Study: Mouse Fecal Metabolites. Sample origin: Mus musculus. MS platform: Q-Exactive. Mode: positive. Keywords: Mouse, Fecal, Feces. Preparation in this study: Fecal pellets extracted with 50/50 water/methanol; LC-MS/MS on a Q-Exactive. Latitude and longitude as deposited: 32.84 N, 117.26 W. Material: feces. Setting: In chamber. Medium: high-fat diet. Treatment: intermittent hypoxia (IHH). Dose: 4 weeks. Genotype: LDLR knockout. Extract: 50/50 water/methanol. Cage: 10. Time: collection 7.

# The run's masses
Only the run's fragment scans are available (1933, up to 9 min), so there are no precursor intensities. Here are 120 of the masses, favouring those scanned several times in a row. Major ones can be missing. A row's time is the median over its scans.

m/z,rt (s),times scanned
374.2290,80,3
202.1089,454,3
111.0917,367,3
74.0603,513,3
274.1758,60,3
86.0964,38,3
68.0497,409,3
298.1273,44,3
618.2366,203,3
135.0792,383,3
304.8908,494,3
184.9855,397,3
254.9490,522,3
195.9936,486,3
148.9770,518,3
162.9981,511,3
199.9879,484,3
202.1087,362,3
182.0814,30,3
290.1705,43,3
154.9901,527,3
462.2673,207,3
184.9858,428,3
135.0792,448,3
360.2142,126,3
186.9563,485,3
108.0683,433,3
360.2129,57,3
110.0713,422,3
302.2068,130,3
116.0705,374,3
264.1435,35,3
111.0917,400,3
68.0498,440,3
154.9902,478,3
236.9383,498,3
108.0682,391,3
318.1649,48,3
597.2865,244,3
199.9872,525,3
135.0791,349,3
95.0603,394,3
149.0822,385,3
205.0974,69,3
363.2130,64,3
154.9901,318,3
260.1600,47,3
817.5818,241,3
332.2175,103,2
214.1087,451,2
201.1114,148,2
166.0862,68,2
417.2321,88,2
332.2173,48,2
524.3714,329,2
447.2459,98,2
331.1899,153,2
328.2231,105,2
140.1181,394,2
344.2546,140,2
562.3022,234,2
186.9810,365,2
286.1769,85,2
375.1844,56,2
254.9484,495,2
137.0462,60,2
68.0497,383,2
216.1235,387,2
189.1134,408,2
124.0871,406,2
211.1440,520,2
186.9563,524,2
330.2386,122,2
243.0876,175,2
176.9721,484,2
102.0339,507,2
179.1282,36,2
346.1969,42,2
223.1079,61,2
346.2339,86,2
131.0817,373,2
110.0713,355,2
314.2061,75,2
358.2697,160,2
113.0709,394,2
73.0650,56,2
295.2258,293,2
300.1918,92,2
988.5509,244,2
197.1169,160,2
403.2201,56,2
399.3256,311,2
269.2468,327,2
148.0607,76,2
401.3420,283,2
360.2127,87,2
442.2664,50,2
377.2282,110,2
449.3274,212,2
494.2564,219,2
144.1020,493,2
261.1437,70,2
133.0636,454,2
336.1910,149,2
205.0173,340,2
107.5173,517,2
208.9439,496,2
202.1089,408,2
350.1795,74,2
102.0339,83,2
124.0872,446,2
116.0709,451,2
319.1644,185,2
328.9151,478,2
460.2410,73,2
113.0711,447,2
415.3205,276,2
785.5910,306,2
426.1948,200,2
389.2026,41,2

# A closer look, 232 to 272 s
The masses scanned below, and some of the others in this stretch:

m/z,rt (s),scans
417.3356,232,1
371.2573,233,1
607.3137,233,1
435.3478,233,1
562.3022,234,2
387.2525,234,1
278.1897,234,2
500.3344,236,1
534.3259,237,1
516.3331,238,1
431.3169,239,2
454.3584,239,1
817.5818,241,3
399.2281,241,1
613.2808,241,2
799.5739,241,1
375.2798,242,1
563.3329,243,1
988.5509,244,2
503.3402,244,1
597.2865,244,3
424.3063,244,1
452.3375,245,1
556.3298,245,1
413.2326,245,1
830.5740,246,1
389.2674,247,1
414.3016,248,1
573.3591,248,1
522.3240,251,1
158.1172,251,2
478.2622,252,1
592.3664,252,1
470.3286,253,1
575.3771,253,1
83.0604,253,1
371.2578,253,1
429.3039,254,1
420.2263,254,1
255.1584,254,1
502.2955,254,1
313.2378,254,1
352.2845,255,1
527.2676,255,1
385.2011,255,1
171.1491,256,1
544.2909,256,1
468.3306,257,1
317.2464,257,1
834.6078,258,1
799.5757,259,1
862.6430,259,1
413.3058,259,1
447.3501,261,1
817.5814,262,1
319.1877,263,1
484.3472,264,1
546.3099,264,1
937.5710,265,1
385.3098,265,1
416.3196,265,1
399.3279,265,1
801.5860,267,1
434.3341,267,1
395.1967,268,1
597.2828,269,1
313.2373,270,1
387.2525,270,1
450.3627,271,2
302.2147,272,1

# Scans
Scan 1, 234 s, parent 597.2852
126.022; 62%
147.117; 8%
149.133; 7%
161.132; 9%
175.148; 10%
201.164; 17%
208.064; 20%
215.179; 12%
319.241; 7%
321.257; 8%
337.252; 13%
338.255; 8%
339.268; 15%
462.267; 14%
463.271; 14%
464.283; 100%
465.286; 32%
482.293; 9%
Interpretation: [M+NH4]+ of C26H45NO9S2; probably Taurochenodeoxycholic acid 3-sulfate, CC(CCC(=O)NCCS(=O)(=O)O)C1CCC2C3C(O)CC4CC(OS(=O)(=O)O)CCC4(C)C3CCC12C or a near isomer. Class: Steroids and steroid derivatives.
Ranked candidates for C26H45NO9S2 [M+NH4]+: Taurochenodeoxycholic acid 3-sulfate, CC(CCC(=O)NCCS(=O)(=O)O)C1CCC2C3C(O)CC4CC(OS(=O)(=O)O)CCC4(C)C3CCC12C: 0.38; Taurochenodeoxycholic acid 7-sulfate, CC(CCC(=O)NCCS(=O)(=O)O)C1CCC2C3C(OS(=O)(=O)O)CC4CC(O)CCC4(C)C3CCC12C: 0.12; taurodeoxycholic acid 3-sulfate, CC(CCC(=O)NCCS(=O)(=O)O)C1CCC2C3CCC4CC(OS(=O)(=O)O)CCC4(C)C3CC(O)C12C: 0.09; something else: 0.41
Assigned peaks: m/z 126.022 C2H8NO3S+; m/z 147.117 C11H15+; m/z 149.133 C11H17+; m/z 161.132 C12H17+; m/z 175.148 C13H19+; m/z 201.164 C15H21+; m/z 208.064 C7H14NO4S+; m/z 215.179 C16H23+; m/z 338.255 C16H36NO6+; m/z 339.268 C24H35O+; m/z 463.271 C23H43O7S+; m/z 482.293 C23H48NO5S2+

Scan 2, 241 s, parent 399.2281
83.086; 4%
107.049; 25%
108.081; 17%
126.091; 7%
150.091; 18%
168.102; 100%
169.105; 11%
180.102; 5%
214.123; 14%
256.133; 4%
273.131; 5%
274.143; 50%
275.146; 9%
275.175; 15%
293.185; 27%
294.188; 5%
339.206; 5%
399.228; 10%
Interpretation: Likely formula C23H30N2O4 ([M+H]+, ion C23H31N2O4+).
Assigned peaks: m/z 83.086 C6H11+; m/z 107.049 C7H7O+; m/z 108.081 C7H10N+; m/z 126.091 C7H12NO+; m/z 150.091 C9H12NO+; m/z 168.102 C9H14NO2+; m/z 180.102 C10H14NO2+; m/z 214.123 C14H16NO+; m/z 256.133 C16H18NO2+; m/z 274.143 C16H20NO3+; m/z 275.175 C16H23N2O2+; m/z 293.185 C16H25N2O3+; m/z 339.206 C21H27N2O2+; m/z 399.228 C23H31N2O4+ (precursor)

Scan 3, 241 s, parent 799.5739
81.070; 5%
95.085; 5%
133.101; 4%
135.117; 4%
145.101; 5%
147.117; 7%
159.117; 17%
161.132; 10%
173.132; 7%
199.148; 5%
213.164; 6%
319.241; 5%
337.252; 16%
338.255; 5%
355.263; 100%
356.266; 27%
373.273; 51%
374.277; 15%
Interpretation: Tentative composition C48H79O9+. Another ion of the same compound would help confirm this.
Assigned peaks: m/z 81.070 C6H9+; m/z 95.085 C7H11+; m/z 133.101 C10H13+; m/z 135.117 C10H15+; m/z 145.101 C11H13+; m/z 147.117 C11H15+; m/z 159.117 C12H15+; m/z 161.132 C12H17+; m/z 173.132 C13H17+; m/z 199.148 C15H19+; m/z 213.164 C16H21+; m/z 319.241 C24H31+; m/z 337.252 C24H33O+; m/z 355.263 C24H35O2+; m/z 373.273 C24H37O3+

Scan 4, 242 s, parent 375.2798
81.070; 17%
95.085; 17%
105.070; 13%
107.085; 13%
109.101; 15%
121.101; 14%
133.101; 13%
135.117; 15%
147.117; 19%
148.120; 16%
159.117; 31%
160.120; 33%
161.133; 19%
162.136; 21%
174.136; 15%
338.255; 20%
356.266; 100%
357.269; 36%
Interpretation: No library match. Formula: undetermined. Small ions: 161.133 C12H17+, 159.117 C12H15+, 147.117 C11H15+, 135.117 C10H15+, 133.101 C10H13+, 121.101 C9H13+, 109.101 C8H13+, 107.085 C8H11+, 105.070 C8H9+, 95.085 C7H11+, 81.070 C6H9+.

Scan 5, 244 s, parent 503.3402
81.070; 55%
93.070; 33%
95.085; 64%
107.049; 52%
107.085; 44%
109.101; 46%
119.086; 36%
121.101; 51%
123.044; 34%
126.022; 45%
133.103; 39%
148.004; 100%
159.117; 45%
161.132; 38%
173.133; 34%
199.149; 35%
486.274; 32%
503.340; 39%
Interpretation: Ion formula C30H47O6+; adduct and structure open.
Assigned peaks: m/z 81.070 C6H9+; m/z 93.070 C7H9+; m/z 95.085 C7H11+; m/z 107.049 C7H7O+; m/z 107.085 C8H11+; m/z 109.101 C8H13+; m/z 119.086 C9H11+; m/z 121.101 C9H13+; m/z 123.044 C7H7O2+; m/z 159.117 C12H15+; m/z 161.132 C12H17+; m/z 173.133 C13H17+; m/z 199.149 C15H19+; m/z 503.340 C30H47O6+ (precursor)

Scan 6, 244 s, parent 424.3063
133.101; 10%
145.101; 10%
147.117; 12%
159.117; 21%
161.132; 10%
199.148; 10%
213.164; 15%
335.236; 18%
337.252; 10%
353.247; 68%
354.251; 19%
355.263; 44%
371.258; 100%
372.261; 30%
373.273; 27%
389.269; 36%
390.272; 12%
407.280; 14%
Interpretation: Likely formula C24H38O5 ([M+NH4]+, ion C24H42NO5+). Class: Steroids and steroid derivatives.
Assigned peaks: m/z 133.101 C10H13+; m/z 145.101 C11H13+; m/z 147.117 C11H15+; m/z 159.117 C12H15+; m/z 161.132 C12H17+; m/z 199.148 C15H19+; m/z 213.164 C16H21+; m/z 335.236 C24H31O+; m/z 353.247 C24H33O2+; m/z 371.258 C24H35O3+; m/z 389.269 C24H37O4+; m/z 407.280 C24H39O5+

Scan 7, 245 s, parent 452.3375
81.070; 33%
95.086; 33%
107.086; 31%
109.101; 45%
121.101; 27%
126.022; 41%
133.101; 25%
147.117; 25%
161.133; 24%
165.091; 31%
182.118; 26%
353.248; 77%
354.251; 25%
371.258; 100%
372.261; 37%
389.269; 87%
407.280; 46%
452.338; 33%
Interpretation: Tentative composition C26H46NO5+.
Assigned peaks: m/z 81.070 C6H9+; m/z 95.086 C7H11+; m/z 107.086 C8H11+; m/z 109.101 C8H13+; m/z 121.101 C9H13+; m/z 133.101 C10H13+; m/z 147.117 C11H15+; m/z 161.133 C12H17+; m/z 165.091 C10H13O2+; m/z 182.118 C10H16NO2+; m/z 353.248 C24H33O2+; m/z 371.258 C24H35O3+; m/z 389.269 C24H37O4+; m/z 407.280 C24H39O5+; m/z 452.338 C26H46NO5+ (precursor)

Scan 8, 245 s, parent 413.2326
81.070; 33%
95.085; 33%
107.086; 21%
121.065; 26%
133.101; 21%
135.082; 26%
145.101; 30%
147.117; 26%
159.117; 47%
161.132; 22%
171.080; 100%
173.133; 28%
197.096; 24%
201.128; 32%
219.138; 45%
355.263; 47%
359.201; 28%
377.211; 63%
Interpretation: Tentative composition C25H33O5+.
Assigned peaks: m/z 81.070 C6H9+; m/z 95.085 C7H11+; m/z 107.086 C8H11+; m/z 121.065 C8H9O+; m/z 133.101 C10H13+; m/z 145.101 C11H13+; m/z 147.117 C11H15+; m/z 159.117 C12H15+; m/z 161.132 C12H17+; m/z 171.080 C12H11O+; m/z 173.133 C13H17+; m/z 197.096 C14H13O+; m/z 201.128 C14H17O+; m/z 219.138 C14H19O2+; m/z 359.201 C25H27O2+; m/z 377.211 C25H29O3+

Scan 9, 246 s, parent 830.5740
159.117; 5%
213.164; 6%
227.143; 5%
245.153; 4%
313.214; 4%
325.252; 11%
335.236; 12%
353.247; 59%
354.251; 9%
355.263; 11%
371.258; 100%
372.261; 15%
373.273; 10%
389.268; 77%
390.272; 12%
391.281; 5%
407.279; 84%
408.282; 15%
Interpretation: Appears at about the same time as scan 6, and the two masses fit one molecule, C24H38O5, as [M+NH4]+ there and [2M+NH4]+ here. [2M+NH4]+ of C24H38O5; probably 3-Dehydrocholic acid, CC(CCC(=O)O)C1CCC2C3C(O)CC4CC(=O)CCC4(C)C3CC(O)C12C or a near isomer. Class: Steroids and steroid derivatives. Another ion of the same compound would help confirm this.
Assigned peaks: m/z 159.117 C12H15+; m/z 213.164 C16H21+; m/z 227.143 C16H19O+; m/z 245.153 C16H21O2+; m/z 313.214 C21H29O2+; m/z 325.252 C23H33O+; m/z 335.236 C24H31O+; m/z 353.247 C24H33O2+; m/z 355.263 C24H35O2+; m/z 371.258 C24H35O3+; m/z 373.273 C24H37O3+; m/z 389.268 C24H37O4+; m/z 391.281 C24H39O4+; m/z 407.279 C24H39O5+

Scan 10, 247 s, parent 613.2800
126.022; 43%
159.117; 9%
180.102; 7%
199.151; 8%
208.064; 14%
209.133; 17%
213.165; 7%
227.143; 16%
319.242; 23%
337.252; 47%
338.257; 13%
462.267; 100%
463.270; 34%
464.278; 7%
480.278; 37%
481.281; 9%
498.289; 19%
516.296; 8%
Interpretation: Tentatively 3-Sulfocholyltaurine, CC(CCC(=O)NCCS(=O)(=O)O)C1CCC2C3C(O)CC4CC(OS(=O)(=O)O)CCC4(C)C3CC(O)C12C or a related isomer (C26H45NO10S2, [M+NH4]+). Class: Steroids and steroid derivatives.
Ranked candidates for C26H45NO10S2 [M+NH4]+: 3-Sulfocholyltaurine, CC(CCC(=O)NCCS(=O)(=O)O)C1CCC2C3C(O)CC4CC(OS(=O)(=O)O)CCC4(C)C3CC(O)C12C: 0.28; CC(CCC(=O)NCCS(=O)(=O)O)C1CCC2C3C(OS(=O)(=O)O)CC4CC(O)CCC4(C)C3CC(O)C12C: 0.14; CC(CCC(=O)NCCS(=O)(=O)O)C1CCC2C3C(O)CC4CC(O)CCC4(C)C3CC(OS(=O)(=O)O)C12C (in silico): 0.03; something else: 0.55
Assigned peaks: m/z 126.022 C2H8NO3S+; m/z 159.117 C12H15+; m/z 180.102 C10H14NO2+; m/z 199.151 C12H23S+; m/z 208.064 C7H14NO4S+; m/z 213.165 C16H21+; m/z 227.143 C16H19O+; m/z 498.289 C23H48NO6S2+

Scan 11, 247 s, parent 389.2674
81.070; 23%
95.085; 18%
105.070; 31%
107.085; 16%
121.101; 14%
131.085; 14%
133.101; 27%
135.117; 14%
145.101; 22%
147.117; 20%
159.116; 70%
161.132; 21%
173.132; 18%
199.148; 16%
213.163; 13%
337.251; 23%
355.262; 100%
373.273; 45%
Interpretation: Appears at about the same time as scan 9, and together they fit one molecule, C24H38O5, as [2M+NH4]+ there and [M+H-H2O]+ here. The ion is then C24H37O4+.
Assigned peaks: m/z 81.070 C6H9+; m/z 95.085 C7H11+; m/z 105.070 C8H9+; m/z 107.085 C8H11+; m/z 121.101 C9H13+; m/z 131.085 C10H11+; m/z 133.101 C10H13+; m/z 135.117 C10H15+; m/z 145.101 C11H13+; m/z 147.117 C11H15+; m/z 159.116 C12H15+; m/z 161.132 C12H17+; m/z 173.132 C13H17+; m/z 199.148 C15H19+; m/z 213.163 C16H21+

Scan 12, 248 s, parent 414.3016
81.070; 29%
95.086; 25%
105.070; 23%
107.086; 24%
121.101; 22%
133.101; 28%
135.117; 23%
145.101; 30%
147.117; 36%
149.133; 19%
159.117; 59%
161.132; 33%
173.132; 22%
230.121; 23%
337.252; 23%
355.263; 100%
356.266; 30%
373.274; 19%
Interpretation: Tentatively Glycoursodeoxycholic acid, CC(CCC(=O)NCC(=O)O)C1CCC2C3C(O)CC4CC(O)CCC4(C)C3CCC12C or a related isomer (C26H43NO5, [M+H-2H2O]+).
Ranked candidates: Glycoursodeoxycholic acid, CC(CCC(=O)NCC(=O)O)C1CCC2C3C(O)CC4CC(O)CCC4(C)C3CCC12C as [M+H-2H2O]+: 0.20; Glycohyodeoxycholic acid, CC(CCC(=O)NCC(=O)O)C1CCC2C3CC(O)C4CC(O)CCC4(C)C3CCC12C as [M+H-2H2O]+: 0.08; CC(CCC(=O)O)C1CCC2C3C(O)CC4CC(OC(=O)CN)CCC4(C)C3CCC12C as [M+H-2H2O]+: 0.07; CC(CCC(=O)NCC(=O)O)C1CCC2C3CC=C4CC(O)CCC4(C)C3CCC12C as [M+H-H2O]+: 0.04; something else: 0.61
Assigned peaks: m/z 81.070 C6H9+; m/z 95.086 C7H11+; m/z 105.070 C8H9+; m/z 107.086 C8H11+; m/z 121.101 C9H13+; m/z 133.101 C10H13+; m/z 135.117 C10H15+; m/z 145.101 C11H13+; m/z 147.117 C11H15+; m/z 149.133 C11H17+; m/z 159.117 C12H15+; m/z 161.132 C12H17+; m/z 173.132 C13H17+; m/z 337.252 C24H33O+; m/z 355.263 C24H35O2+; m/z 373.274 C24H37O3+

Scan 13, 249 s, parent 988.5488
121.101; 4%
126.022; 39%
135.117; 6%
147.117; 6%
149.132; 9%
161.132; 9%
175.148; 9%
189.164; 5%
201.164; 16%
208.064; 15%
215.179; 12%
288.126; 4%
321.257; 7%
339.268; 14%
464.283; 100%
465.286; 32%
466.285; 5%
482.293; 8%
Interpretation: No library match. Formula: undetermined. Small ions: 149.132 C11H17+, 147.117 C11H15+, 135.117 C10H15+.

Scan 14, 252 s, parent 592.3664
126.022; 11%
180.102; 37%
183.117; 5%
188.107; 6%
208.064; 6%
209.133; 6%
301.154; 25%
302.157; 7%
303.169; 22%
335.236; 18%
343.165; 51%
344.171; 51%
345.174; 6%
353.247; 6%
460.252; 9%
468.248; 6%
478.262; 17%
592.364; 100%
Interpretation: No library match. Formula: undetermined.

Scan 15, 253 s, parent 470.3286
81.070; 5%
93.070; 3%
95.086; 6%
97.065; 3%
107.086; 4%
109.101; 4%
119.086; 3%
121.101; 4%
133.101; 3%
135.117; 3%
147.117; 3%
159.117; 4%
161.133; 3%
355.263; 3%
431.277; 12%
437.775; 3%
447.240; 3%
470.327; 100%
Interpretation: Tentative composition C29H44NO4+. Another ion of the same compound would help confirm this.
Assigned peaks: m/z 81.070 C6H9+; m/z 93.070 C7H9+; m/z 95.086 C7H11+; m/z 97.065 C6H9O+; m/z 107.086 C8H11+; m/z 109.101 C8H13+; m/z 119.086 C9H11+; m/z 121.101 C9H13+; m/z 133.101 C10H13+; m/z 135.117 C10H15+; m/z 147.117 C11H15+; m/z 159.117 C12H15+; m/z 161.133 C12H17+; m/z 355.263 C24H35O2+; m/z 470.327 C29H44NO4+ (precursor)

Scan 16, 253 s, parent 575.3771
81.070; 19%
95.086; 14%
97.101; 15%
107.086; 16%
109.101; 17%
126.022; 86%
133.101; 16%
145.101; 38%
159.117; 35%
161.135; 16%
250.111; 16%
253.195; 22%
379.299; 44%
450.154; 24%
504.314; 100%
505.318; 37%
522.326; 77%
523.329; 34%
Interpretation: Tentatively CC(CCCC(C)C1CCC2C3C(O)CC4CC(O)CCC4(C)C3CC(O)C12C)C(=O)NCCS(=O)(=O)O or a related isomer (C29H51NO7S, [M+NH4]+). Class: Steroids and steroid derivatives.
Ranked candidates for C29H51NO7S [M+NH4]+: CC(CCCC(C)C1CCC2C3C(O)CC4CC(O)CCC4(C)C3CC(O)C12C)C(=O)NCCS(=O)(=O)O: 0.27; CC(CCCC(C)C1CCC2C3C(O)CC4CC(O)CC(O)C4(C)C3CCC12C)C(=O)NCCS(=O)(=O)O: 0.03; something else: 0.70
Assigned peaks: m/z 81.070 C6H9+; m/z 95.086 C7H11+; m/z 97.101 C7H13+; m/z 107.086 C8H11+; m/z 109.101 C8H13+; m/z 126.022 C2H8NO3S+; m/z 133.101 C10H13+; m/z 145.101 C11H13+; m/z 159.117 C12H15+; m/z 161.135 C9H21S+; m/z 250.111 C10H20NO4S+; m/z 253.195 C19H25+; m/z 504.314 C29H46NO4S+; m/z 522.326 C29H48NO5S+

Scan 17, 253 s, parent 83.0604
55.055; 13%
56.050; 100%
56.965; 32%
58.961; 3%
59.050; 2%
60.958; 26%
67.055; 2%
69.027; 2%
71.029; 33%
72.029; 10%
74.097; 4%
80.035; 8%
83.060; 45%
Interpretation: Ion formula C4H7N2+; adduct and structure open. This scan alone may not settle the call.

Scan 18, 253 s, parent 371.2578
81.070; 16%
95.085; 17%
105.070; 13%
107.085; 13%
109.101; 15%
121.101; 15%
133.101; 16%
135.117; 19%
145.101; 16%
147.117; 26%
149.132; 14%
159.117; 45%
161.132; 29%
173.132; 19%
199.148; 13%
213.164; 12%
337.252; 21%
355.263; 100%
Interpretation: Ion formula C24H35O3+; adduct and structure open.
Ranked candidates for C24H38O5 [M+H-2H2O]+: CC(CCC(=O)O)C1CCC2C3C(O)C(=O)C4CC(O)CCC4(C)C3CCC12C: 0.10; something else: 0.90
Assigned peaks: m/z 81.070 C6H9+; m/z 95.085 C7H11+; m/z 105.070 C8H9+; m/z 107.085 C8H11+; m/z 109.101 C8H13+; m/z 121.101 C9H13+; m/z 133.101 C10H13+; m/z 135.117 C10H15+; m/z 145.101 C11H13+; m/z 147.117 C11H15+; m/z 149.132 C11H17+; m/z 159.117 C12H15+; m/z 161.132 C12H17+; m/z 173.132 C13H17+; m/z 199.148 C15H19+; m/z 213.164 C16H21+

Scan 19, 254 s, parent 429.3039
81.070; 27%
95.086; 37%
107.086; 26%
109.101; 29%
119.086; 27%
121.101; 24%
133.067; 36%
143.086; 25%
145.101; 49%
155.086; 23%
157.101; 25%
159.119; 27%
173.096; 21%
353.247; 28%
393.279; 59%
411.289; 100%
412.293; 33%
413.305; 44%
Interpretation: Ion formula C27H41O4+; adduct and structure open. This scan alone may not settle the call.
Ranked candidates for C27H40O4 [M+H]+: CC(=O)OC1CC2C3(C)CCCC(C)(C)C3CCC2(C)C2CC=C(C=O)C(C=O)C12C: 0.07; C=C1CCC(O)CC1=CC=C1CCCC2(C)C1CCC2C(C)CC1CC(C)(O)C(=O)O1: 0.05; something else: 0.88
Assigned peaks: m/z 81.070 C6H9+; m/z 95.086 C7H11+; m/z 107.086 C8H11+; m/z 109.101 C8H13+; m/z 119.086 C9H11+; m/z 121.101 C9H13+; m/z 143.086 C11H11+; m/z 145.101 C11H13+; m/z 155.086 C12H11+; m/z 157.101 C12H13+; m/z 173.096 C12H13O+; m/z 353.247 C24H33O2+; m/z 393.279 C27H37O2+; m/z 411.289 C27H39O3+

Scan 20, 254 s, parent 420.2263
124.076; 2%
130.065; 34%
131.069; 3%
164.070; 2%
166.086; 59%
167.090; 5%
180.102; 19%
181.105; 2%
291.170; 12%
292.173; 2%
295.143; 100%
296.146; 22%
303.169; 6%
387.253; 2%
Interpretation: Tentative composition C25H30N3O3+.
Assigned peaks: m/z 130.065 C9H8N+; m/z 166.086 C9H12NO2+; m/z 180.102 C10H14NO2+; m/z 291.170 C16H23N2O3+; m/z 295.143 C18H19N2O2+; m/z 303.169 C17H23N2O3+

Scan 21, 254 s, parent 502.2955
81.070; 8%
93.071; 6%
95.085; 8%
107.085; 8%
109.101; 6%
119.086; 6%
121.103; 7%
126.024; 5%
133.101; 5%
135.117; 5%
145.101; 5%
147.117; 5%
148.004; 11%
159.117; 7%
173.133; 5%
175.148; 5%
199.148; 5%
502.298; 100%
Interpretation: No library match. Formula candidates: C32H40NO4+ 0.47. Small ions: 173.133 C13H17+, 159.117 C12H15+, 147.117 C11H15+, 145.101 C11H13+, 135.117 C10H15+, 133.101 C10H13+, 121.103 C9H13+, 119.086 C9H11+, 109.101 C8H13+, 107.085 C8H11+, 95.085 C7H11+, 93.071 C7H9+, 81.070 C6H9+.

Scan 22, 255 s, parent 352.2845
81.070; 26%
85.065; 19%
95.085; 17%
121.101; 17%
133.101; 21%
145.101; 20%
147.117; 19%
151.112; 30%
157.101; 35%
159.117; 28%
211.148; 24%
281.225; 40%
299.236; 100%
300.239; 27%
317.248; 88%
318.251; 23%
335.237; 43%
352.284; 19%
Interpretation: Likely formula C21H34O3 ([M+NH4]+, ion C21H38NO3+). Class: Steroids and steroid derivatives.
Ranked candidates for C21H34O3 [M+NH4]+: CC(=O)C1CCC2C3CC(O)C4CC(O)CCC4(C)C3CCC12C: 0.34; 5alpha-pregnan-3alpha,11beta-diol-20-one, CC(=O)C1CCC2C3CCC4CC(O)CCC4(C)C3C(O)CC12C: 0.24; CC(=O)C1(O)CCC2C3CCC4CC(O)CCC4(C)C3CCC21C: 0.07; 3alpha,12alpha-Dihydroxy-5beta-pregnan-20-one, CC(=O)C1CCC2C3CCC4CC(O)CCC4(C)C3CC(O)C12C: 0.06; CCC1C(=O)CC2C3CCC4CC(O)C(O)CC4(C)C3CCC12C: 0.03; something else: 0.26
Assigned peaks: m/z 81.070 C6H9+; m/z 85.065 C5H9O+; m/z 95.085 C7H11+; m/z 121.101 C9H13+; m/z 133.101 C10H13+; m/z 145.101 C11H13+; m/z 147.117 C11H15+; m/z 151.112 C10H15O+; m/z 157.101 C12H13+; m/z 159.117 C12H15+; m/z 281.225 C21H29+; m/z 299.236 C21H31O+; m/z 317.248 C21H33O2+; m/z 352.284 C21H38NO3+ (precursor)

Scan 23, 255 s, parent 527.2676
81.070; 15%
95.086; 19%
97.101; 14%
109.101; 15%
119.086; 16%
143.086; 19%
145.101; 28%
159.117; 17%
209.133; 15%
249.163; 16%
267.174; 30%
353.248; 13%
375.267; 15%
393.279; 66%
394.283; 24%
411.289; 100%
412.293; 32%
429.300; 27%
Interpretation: Likely formula C27H42O8S ([M+H]+, ion C27H43O8S+). Class: Steroids and steroid derivatives.
Assigned peaks: m/z 81.070 C6H9+; m/z 95.086 C7H11+; m/z 97.101 C7H13+; m/z 109.101 C8H13+; m/z 119.086 C9H11+; m/z 143.086 C11H11+; m/z 145.101 C11H13+; m/z 159.117 C12H15+; m/z 209.133 C16H17+; m/z 249.163 C19H21+; m/z 267.174 C19H23O+; m/z 393.279 C24H41O2S+; m/z 411.289 C24H43O3S+; m/z 429.300 C27H41O4+

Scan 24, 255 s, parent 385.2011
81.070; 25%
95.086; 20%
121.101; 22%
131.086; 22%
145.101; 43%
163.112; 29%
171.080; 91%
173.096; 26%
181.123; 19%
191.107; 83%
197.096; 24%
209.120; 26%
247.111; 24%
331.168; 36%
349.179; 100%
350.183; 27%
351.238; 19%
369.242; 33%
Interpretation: Tentative composition C23H29O5+.
Assigned peaks: m/z 81.070 C6H9+; m/z 95.086 C7H11+; m/z 121.101 C9H13+; m/z 131.086 C10H11+; m/z 145.101 C11H13+; m/z 163.112 C11H15O+; m/z 171.080 C12H11O+; m/z 173.096 C12H13O+; m/z 181.123 C11H17O2+; m/z 191.107 C12H15O2+; m/z 197.096 C14H13O+; m/z 331.168 C23H23O2+; m/z 349.179 C23H25O3+

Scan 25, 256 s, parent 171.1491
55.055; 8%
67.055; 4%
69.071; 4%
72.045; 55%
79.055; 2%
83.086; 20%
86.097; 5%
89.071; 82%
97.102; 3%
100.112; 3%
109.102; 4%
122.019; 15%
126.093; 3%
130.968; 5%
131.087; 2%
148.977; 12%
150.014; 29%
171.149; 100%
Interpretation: [M+H]+ of C9H18N2O; best candidate, uncertain: 3-Cyclohexyl-1,1-dimethylurea, CN(C)C(=O)NC1CCCCC1.
Ranked candidates for C9H18N2O [M+H]+: 3-Cyclohexyl-1,1-dimethylurea, CN(C)C(=O)NC1CCCCC1: 0.62; something else: 0.38
Assigned peaks: m/z 55.055 C4H7+; m/z 67.055 C5H7+; m/z 69.071 C5H9+; m/z 72.045 C3H6NO+; m/z 83.086 C6H11+; m/z 86.097 C5H12N+; m/z 89.071 C3H9N2O+; m/z 109.102 C8H13+; m/z 126.093 C7H12NO+; m/z 171.149 C9H19N2O+ (precursor)

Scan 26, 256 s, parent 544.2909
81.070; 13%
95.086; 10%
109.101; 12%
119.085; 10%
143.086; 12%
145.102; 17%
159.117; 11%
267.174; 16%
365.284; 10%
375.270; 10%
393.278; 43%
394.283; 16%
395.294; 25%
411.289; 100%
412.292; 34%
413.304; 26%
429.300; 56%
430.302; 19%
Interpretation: Elutes with scan 23, and together they fit one molecule, C27H42O8S, as [M+H]+ there and [M+NH4]+ here. That would make the ion C27H46NO8S+.
Assigned peaks: m/z 81.070 C6H9+; m/z 95.086 C7H11+; m/z 109.101 C8H13+; m/z 119.085 C9H11+; m/z 143.086 C11H11+; m/z 145.102 C11H13+; m/z 159.117 C12H15+; m/z 267.174 C19H23O+; m/z 365.284 C26H37O+; m/z 375.270 C24H39OS+; m/z 411.289 C24H43O3S+; m/z 429.300 C24H45O4S+

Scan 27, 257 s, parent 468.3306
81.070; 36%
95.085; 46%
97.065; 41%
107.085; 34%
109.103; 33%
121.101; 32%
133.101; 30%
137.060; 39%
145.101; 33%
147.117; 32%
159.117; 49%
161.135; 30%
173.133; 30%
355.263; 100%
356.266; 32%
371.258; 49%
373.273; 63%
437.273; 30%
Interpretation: Tentative composition C26H46NO6+. Class: Steroids and steroid derivatives.
Assigned peaks: m/z 81.070 C6H9+; m/z 95.085 C7H11+; m/z 97.065 C6H9O+; m/z 107.085 C8H11+; m/z 109.103 C8H13+; m/z 121.101 C9H13+; m/z 133.101 C10H13+; m/z 137.060 C8H9O2+; m/z 145.101 C11H13+; m/z 147.117 C11H15+; m/z 159.117 C12H15+; m/z 173.133 C13H17+; m/z 355.263 C24H35O2+; m/z 371.258 C24H35O3+; m/z 373.273 C24H37O3+

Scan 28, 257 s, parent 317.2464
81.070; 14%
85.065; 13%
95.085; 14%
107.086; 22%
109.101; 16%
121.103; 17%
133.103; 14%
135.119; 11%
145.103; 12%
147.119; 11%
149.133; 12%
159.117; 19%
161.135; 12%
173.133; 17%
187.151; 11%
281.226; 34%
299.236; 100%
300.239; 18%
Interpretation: Elutes with scan 22, and the two masses fit one molecule, C21H34O3, as [M+NH4]+ there and [M+H-H2O]+ here. From this scan alone: Tentatively pregnenolone, CC(=O)C1CCC2C3CC=C4CC(O)CCC4(C)C3CCC12C or a related isomer (C21H32O2, [M+H]+).
Ranked candidates for C21H32O2 [M+H]+: pregnenolone, CC(=O)C1CCC2C3CC=C4CC(O)CCC4(C)C3CCC12C: 0.37; CC(=O)C1CCC2C3CC=C4CCCC(O)C4(C)C3CCC12C: 0.05; something else: 0.58
Assigned peaks: m/z 81.070 C6H9+; m/z 85.065 C5H9O+; m/z 95.085 C7H11+; m/z 107.086 C8H11+; m/z 109.101 C8H13+; m/z 121.103 C9H13+; m/z 149.133 C11H17+; m/z 159.117 C12H15+; m/z 173.133 C13H17+; m/z 281.226 C21H29+; m/z 299.236 C21H31O+

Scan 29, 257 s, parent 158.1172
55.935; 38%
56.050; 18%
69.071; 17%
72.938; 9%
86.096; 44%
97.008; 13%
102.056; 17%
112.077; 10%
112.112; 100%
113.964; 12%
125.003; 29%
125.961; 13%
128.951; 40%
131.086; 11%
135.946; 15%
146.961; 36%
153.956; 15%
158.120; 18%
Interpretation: Likely formula C8H15NO2 ([M+H]+, ion C8H16NO2+).

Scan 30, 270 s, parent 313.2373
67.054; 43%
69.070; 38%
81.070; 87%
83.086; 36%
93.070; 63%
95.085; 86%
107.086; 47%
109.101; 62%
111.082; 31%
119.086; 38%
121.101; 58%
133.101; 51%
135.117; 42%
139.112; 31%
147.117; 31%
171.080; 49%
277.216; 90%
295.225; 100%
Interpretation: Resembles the [M+H-H2O]+ spectrum of FA 18:2;O (m/z 279.2319); the precursor differs by +H2O2. 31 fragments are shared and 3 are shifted. That gives C18H33O4+. Likely change: two hydroxyls across a double bond. The link is tentative.
Assigned peaks: m/z 67.054 C5H7+; m/z 69.070 C5H9+; m/z 81.070 C6H9+; m/z 83.086 C6H11+; m/z 93.070 C7H9+; m/z 95.085 C7H11+; m/z 107.086 C8H11+; m/z 109.101 C8H13+; m/z 111.082 C7H11O+; m/z 119.086 C9H11+; m/z 121.101 C9H13+; m/z 133.101 C10H13+; m/z 135.117 C10H15+; m/z 139.112 C9H15O+; m/z 147.117 C11H15+; m/z 277.216 C18H29O2+; m/z 295.225 C18H31O3+

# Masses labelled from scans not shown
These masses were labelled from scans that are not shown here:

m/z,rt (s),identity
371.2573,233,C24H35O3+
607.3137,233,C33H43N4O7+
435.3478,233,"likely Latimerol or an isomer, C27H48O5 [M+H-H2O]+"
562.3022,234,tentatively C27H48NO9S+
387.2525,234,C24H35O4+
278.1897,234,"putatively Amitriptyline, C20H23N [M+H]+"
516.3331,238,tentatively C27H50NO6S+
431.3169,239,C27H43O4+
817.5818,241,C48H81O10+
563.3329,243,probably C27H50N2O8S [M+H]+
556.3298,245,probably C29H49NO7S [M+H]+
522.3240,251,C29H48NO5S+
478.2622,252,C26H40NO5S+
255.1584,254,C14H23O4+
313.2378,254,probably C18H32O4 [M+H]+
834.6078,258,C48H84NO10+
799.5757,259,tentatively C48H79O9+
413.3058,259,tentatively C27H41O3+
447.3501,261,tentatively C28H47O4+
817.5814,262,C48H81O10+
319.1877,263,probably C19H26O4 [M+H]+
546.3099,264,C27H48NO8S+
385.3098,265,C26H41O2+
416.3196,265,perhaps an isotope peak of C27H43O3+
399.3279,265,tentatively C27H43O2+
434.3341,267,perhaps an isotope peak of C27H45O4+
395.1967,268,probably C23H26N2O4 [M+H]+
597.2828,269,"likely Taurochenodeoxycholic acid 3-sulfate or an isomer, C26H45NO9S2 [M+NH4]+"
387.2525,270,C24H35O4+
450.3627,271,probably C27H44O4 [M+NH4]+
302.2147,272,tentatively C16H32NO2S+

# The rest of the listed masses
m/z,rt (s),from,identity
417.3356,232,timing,probably [M+H-2H2O]+ of the molecule that gives 435.3478 (likely Latimerol or an isomer)
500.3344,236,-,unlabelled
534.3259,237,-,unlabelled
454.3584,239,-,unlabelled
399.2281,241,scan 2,probably C23H30N2O4 [M+H]+
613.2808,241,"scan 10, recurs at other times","tentatively 3-Sulfocholyltaurine or an isomer, C26H45NO10S2 [M+NH4]+ (perhaps background, or a peak's tail)"
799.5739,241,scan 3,tentatively C48H79O9+
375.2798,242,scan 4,unlabelled
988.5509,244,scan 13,unlabelled
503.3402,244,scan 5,C30H47O6+
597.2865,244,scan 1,"likely Taurochenodeoxycholic acid 3-sulfate or an isomer, C26H45NO9S2 [M+NH4]+"
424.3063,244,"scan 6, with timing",probably [M+NH4]+ of the molecule that gives 830.5740 (likely 3-Dehydrocholic acid or an isomer)
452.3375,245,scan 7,tentatively C26H46NO5+
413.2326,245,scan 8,tentatively C25H33O5+
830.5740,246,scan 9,"likely 3-Dehydrocholic acid or an isomer, C24H38O5 [2M+NH4]+"
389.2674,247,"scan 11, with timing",probably [M+H-H2O]+ of the molecule that gives 830.5740 (likely 3-Dehydrocholic acid or an isomer)
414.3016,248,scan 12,"tentatively Glycoursodeoxycholic acid or an isomer, C26H43NO5 [M+H-2H2O]+"
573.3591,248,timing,probably [M+NH4]+ of the molecule that gives 556.3298 (C29H49NO7S)
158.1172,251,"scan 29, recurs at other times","probably C8H15NO2 [M+H]+ (perhaps background, or a peak's tail)"
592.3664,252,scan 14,unlabelled
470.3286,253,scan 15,tentatively C29H44NO4+
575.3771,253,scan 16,"tentatively CC(CCCC(C)C1CCC2C3C(O)CC4CC(O)CCC4(C)C3CC(O)C12C)C(=O)NCCS(=O)(=O)O or an isomer, C29H51NO7S [M+NH4]+"
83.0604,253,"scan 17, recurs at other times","probably C4H7N2+ (perhaps background, or a peak's tail)"
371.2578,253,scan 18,C24H35O3+
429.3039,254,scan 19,probably C27H41O4+
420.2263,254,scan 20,tentatively C25H30N3O3+
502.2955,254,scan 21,unlabelled
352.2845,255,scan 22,probably C21H34O3 [M+NH4]+
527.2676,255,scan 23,probably C27H42O8S [M+H]+
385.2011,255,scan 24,tentatively C23H29O5+
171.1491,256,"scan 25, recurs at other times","tentatively 3-Cyclohexyl-1,1-dimethylurea, C9H18N2O [M+H]+ (perhaps background, or a peak's tail)"
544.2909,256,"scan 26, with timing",probably [M+NH4]+ of the molecule that gives 527.2676 (C27H42O8S)
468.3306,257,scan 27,tentatively C26H46NO6+
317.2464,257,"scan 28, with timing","tentatively pregnenolone or an isomer, C21H32O2 [M+H]+, though it may just be [M+H-H2O]+ of the molecule that gives 352.2845 (C21H34O3)"
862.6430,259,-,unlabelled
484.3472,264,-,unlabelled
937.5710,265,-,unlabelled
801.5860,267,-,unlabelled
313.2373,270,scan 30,C18H33O4+

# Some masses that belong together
- At 233 s, 2 masses probably come from one molecule, likely Latimerol or an isomer (C27H48O5): 435.3478 [M+H-H2O]+ and 417.3356 [M+H-2H2O]+.
- At 245 s, 2 masses probably come from one molecule, C29H49NO7S: 556.3298 [M+H]+ and 573.3591 [M+NH4]+.
- At 246 s, 3 masses probably come from one molecule, likely 3-Dehydrocholic acid or an isomer (C24H38O5): 830.5740 [2M+NH4]+, 424.3063 [M+NH4]+ and 389.2674 [M+H-H2O]+.
- At 255 s, 2 masses probably come from one molecule, C27H42O8S: 527.2676 [M+H]+ and 544.2909 [M+NH4]+.